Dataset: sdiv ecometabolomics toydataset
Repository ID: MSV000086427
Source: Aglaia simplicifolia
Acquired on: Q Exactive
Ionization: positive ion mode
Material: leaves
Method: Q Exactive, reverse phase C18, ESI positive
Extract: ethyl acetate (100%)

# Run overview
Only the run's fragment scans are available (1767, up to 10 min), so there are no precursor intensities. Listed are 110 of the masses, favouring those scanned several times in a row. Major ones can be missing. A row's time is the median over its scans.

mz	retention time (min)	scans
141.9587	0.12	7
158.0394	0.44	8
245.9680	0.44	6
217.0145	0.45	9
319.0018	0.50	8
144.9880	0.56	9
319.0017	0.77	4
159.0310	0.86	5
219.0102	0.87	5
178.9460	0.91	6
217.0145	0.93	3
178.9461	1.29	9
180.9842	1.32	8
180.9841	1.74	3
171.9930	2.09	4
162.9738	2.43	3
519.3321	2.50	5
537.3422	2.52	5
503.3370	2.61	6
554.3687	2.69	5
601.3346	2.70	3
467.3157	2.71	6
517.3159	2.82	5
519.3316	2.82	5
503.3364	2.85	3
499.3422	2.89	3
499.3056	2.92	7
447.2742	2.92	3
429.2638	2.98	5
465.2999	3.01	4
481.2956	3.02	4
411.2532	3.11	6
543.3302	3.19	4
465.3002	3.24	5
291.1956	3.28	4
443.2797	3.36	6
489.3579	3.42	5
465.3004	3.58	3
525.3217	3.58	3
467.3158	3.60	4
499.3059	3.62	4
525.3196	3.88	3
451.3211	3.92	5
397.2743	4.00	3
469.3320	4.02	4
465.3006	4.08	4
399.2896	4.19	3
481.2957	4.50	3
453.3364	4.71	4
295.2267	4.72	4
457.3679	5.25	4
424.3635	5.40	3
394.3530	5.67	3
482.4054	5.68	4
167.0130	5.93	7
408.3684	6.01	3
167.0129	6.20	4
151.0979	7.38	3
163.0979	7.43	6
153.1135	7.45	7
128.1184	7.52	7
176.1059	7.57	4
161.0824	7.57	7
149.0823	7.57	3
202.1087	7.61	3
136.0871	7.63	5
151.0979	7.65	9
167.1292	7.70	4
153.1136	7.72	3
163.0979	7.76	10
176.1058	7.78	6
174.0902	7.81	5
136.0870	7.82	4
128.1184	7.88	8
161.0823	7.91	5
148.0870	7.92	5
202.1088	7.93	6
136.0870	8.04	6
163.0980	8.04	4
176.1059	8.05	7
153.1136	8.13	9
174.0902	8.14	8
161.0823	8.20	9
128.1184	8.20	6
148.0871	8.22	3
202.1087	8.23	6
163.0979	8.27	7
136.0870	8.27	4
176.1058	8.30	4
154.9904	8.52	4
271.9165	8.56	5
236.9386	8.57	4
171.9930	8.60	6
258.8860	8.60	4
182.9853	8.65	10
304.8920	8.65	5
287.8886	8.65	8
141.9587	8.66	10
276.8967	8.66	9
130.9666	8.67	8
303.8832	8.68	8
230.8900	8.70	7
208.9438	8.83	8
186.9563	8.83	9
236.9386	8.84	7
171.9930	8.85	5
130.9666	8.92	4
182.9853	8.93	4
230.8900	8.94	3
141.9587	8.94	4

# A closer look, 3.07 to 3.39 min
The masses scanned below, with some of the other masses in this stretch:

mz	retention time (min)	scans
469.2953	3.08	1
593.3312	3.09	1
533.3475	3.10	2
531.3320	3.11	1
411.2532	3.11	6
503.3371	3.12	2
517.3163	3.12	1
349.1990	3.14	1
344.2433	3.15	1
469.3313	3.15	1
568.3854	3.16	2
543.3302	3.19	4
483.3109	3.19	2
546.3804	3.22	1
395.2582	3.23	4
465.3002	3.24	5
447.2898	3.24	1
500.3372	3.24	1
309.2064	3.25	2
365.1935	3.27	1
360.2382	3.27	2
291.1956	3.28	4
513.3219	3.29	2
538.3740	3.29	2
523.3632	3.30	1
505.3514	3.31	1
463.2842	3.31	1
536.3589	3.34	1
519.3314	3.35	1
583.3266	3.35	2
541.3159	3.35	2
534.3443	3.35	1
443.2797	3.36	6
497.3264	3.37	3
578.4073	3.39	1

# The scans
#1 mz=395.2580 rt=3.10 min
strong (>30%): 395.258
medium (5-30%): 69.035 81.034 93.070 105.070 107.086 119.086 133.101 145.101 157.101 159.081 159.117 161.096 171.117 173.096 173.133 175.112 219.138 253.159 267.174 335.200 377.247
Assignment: Assigned product ions: 377.247 C26H33O2+, 173.096 C12H13O+, 161.096 C11H13O+. Composition C26H35O3+; not identified further. (p = 0.99)

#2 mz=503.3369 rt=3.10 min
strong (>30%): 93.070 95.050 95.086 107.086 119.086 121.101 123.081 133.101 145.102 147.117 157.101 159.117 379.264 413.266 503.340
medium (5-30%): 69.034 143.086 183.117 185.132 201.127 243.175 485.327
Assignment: Mass differences fit H2O to 485.327. Composition C30H47O6+; not identified further. (p = 0.99)

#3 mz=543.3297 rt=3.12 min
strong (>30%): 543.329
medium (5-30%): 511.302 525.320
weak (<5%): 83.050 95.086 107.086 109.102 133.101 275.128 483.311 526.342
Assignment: C30H48NaO7+; most likely C30H48O7 as [M+Na]+. No structure assigned. (p = 0.92).
Ranked candidates for C30H48O7 [M+Na]+: Cucurbitacin IIb, CC(C)(O)CCC(=O)C(C)(O)C1C(O)CC2(C)C3CC=C4C(CC(O)C(O)C4(C)C)C3(C)C(=O)CC12C, p=34% | COC(=O)CCC1(C)C(C(C)(C)O)CC(O)C2(C)C1CC=C1C3CC(C)(CO)CCC3(O)C(=O)CC12C, p=5% | not listed, p=61%

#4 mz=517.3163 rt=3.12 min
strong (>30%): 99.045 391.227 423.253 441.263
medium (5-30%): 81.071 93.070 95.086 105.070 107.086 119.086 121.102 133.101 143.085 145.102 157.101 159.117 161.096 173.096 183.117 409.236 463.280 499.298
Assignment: Composition C30H45O7+; not identified further. This ion alone may not settle the call. (p = 0.90)

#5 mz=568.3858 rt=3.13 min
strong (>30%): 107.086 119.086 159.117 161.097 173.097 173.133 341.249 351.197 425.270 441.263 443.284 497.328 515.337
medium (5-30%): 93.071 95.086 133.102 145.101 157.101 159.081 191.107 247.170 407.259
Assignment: By mass alone: 173.133 C13H17+, 159.117 C12H15+, 119.086 C9H11+, 107.086 C8H11+, 93.071 C7H9+.

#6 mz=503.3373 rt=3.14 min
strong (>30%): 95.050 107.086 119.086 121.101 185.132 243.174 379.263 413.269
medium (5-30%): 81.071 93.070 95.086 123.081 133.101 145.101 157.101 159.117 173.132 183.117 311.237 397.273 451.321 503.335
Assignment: Peaks explained: 413.269 C26H37O4+, 185.132 C14H17+, 119.086 C9H11+, 107.086 C8H11+. Composition C30H47O6+; not identified further. (p = 0.99)

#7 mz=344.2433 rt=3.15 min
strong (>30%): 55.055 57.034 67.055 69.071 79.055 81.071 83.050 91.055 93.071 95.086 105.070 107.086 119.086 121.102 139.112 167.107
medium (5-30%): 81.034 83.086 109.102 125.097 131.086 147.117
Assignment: Fragments: 121.102 C9H13+, 93.071 C7H9+, 91.055 C7H7+, 81.071 C6H9+, 79.055 C6H7+, 67.055 C5H7+. C18H34NO5+; most likely C18H30O5 as [M+NH4]+. No structure assigned. (p = 0.97)

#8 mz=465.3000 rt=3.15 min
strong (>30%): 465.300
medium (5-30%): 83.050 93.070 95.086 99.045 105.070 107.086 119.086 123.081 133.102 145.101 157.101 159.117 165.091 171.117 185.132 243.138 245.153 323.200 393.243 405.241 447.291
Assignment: Peaks explained: 447.291 C30H39O3+, 165.091 C10H13O2+, 123.081 C8H11O+. Composition C30H41O4+; not identified further. (p = 0.93)

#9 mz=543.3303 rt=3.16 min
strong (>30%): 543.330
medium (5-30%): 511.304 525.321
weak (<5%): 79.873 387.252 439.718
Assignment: Assigned product ions: 525.321 C30H46NaO6+, 511.304 C29H44NaO6+, 387.252 C22H36NaO4+. Composition C30H48NaO7+; not identified further. (p = 0.94)

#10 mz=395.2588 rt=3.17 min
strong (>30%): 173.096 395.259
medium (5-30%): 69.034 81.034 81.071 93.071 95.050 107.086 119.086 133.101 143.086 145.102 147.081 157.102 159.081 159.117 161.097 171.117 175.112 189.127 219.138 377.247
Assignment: Peaks explained: 173.096 C12H13O+, 161.097 C11H13O+, 159.117 C12H15+, 107.086 C8H11+, 93.071 C7H9+, 69.034 C4H5O+. Composition C26H35O3+; not identified further. (p = 0.99)

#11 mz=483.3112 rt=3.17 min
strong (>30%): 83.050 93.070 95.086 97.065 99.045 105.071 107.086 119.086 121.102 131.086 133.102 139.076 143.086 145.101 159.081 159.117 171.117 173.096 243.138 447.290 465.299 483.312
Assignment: Assigned ions: 139.076 C8H11O2+, 99.045 C5H7O2+, 97.065 C6H9O+. Composition C30H43O5+; not identified further. (p = 0.99)

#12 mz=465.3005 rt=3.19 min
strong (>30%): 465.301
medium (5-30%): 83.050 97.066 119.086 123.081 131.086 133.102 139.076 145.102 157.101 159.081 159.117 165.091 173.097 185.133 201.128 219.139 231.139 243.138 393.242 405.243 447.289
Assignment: Fragments: 447.289 C30H39O3+, 243.138 C16H19O2+, 165.091 C10H13O2+, 83.050 C5H7O+. Composition C30H41O4+; not identified further. (p = 0.93)

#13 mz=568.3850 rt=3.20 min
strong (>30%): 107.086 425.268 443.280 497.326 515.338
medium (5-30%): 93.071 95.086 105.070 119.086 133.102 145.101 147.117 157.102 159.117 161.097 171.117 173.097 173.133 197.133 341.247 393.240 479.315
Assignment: By mass alone: 173.133 C13H17+, 147.117 C11H15+, 119.086 C9H11+, 107.086 C8H11+, 93.071 C7H9+.

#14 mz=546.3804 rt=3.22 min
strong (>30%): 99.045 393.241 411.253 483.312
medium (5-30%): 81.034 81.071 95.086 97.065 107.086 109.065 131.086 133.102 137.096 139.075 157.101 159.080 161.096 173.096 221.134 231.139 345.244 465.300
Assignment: By mass alone: 157.101 C12H13+, 131.086 C10H11+, 109.065 C7H9O+, 99.045 C5H7O2+, 81.071 C6H9+. Tentative formulas, best first: C32H52NO6+, score 0.43.

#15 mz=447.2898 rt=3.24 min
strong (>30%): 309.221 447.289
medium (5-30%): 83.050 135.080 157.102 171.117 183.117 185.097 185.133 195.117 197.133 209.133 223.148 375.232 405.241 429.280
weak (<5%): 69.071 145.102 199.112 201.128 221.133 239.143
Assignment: Peaks explained: 309.221 C22H29O+, 83.050 C5H7O+. Ion formula probably C30H39O3+. (p = 0.82)

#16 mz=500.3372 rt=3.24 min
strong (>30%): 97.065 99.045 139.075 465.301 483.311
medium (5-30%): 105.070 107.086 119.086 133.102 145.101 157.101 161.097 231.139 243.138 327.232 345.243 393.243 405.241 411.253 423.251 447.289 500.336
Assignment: Composition C30H46NO5+; not identified further. (p = 0.99)

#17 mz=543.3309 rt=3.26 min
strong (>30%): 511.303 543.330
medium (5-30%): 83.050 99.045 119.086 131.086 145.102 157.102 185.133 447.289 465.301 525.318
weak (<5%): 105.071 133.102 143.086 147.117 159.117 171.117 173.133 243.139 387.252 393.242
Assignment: Composition C30H48NaO7+; not identified further. A better scan would help confirm this. (p = 0.91)

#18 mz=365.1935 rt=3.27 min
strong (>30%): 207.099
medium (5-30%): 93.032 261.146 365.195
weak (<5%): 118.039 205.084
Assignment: Peaks explained: 261.146 C14H22NaO3+, 207.099 C10H16NaO3+, 93.032 C4H6NaO+. C18H30NaO6+; most likely C18H30O6 as [M+Na]+. No structure assigned. (p = 0.95)

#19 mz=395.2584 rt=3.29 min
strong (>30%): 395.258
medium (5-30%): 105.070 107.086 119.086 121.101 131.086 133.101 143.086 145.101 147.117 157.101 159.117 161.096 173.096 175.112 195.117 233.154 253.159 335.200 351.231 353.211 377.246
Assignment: Fragment formulas: 335.200 C23H27O2+, 173.096 C12H13O+, 161.096 C11H13O+, 157.101 C12H13+, 145.101 C11H13+, 131.086 C10H11+. Composition C26H35O3+; not identified further. (p = 0.99)

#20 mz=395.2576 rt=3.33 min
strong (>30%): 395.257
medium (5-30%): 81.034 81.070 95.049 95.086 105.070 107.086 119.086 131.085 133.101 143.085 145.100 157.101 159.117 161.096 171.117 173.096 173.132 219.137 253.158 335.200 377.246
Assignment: Fragment formulas: 173.096 C12H13O+, 161.096 C11H13O+. Composition C26H35O3+; not identified further. (p = 0.99)

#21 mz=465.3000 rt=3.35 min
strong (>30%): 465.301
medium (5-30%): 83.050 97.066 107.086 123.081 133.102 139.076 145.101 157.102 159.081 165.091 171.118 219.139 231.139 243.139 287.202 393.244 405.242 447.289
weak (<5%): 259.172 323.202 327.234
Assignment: Composition C30H41O4+; not identified further. (p = 0.93)

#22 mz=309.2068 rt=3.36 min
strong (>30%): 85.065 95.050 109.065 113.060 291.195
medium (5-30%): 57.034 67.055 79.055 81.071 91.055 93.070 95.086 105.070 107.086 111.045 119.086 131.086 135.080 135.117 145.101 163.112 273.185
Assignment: Fragments: 291.195 C18H27O3+, 113.060 C6H9O2+, 109.065 C7H9O+, 95.050 C6H7O+. Composition C18H29O4+; not identified further. (p = 0.97).
Ranked candidates for C18H28O4 [M+H]+: 9-L1-PhytoP (LMFA02030005), CCC1=C(C=CC(O)CCCCCCCC(=O)O)CCC1=O, p=11% | not listed, p=89%

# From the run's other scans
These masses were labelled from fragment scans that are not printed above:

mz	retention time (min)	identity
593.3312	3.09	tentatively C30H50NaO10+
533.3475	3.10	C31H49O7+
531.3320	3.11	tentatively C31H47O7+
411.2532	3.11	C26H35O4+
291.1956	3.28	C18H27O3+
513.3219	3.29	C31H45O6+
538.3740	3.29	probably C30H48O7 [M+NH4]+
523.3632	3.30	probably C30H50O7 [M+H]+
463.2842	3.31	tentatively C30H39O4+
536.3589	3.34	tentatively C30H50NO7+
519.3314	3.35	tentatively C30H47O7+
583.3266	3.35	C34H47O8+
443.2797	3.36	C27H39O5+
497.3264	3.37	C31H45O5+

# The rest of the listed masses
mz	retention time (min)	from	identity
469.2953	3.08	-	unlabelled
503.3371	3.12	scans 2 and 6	C30H47O6+
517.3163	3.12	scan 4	probably C30H45O7+
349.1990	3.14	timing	probably [M+Na]+ of the molecule that gives 344.2433 (C18H30O5)
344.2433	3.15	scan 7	probably C18H30O5 [M+NH4]+
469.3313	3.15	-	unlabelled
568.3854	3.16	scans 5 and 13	unlabelled
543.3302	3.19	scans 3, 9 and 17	probably C30H48O7 [M+Na]+
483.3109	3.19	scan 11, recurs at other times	C30H43O5+ (perhaps background, or a peak's tail)
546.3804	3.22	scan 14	unlabelled
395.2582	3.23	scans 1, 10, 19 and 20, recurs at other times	C26H35O3+ (perhaps background, or a peak's tail)
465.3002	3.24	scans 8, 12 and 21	C30H41O4+
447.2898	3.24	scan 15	tentatively C30H39O3+
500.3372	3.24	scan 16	C30H46NO5+
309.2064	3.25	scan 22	C18H29O4+
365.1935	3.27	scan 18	probably C18H30O6 [M+Na]+
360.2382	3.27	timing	probably [M+NH4]+ of the molecule that gives 365.1935 (C18H30O6)
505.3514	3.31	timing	probably [M+H-H2O]+ of the molecule that gives 523.3632 (C30H50O7)
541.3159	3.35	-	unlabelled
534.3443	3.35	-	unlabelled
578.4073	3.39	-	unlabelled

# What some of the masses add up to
- At 3.15 min, 2 masses probably come from one molecule, C18H30O5: 344.2433 [M+NH4]+ and 349.1990 [M+Na]+.
- At 3.27 min, 2 masses probably come from one molecule, C18H30O6: 365.1935 [M+Na]+ and 360.2382 [M+NH4]+.
- At 3.30 min, 2 masses probably come from one molecule, C30H50O7: 523.3632 [M+H]+ and 505.3514 [M+H-H2O]+.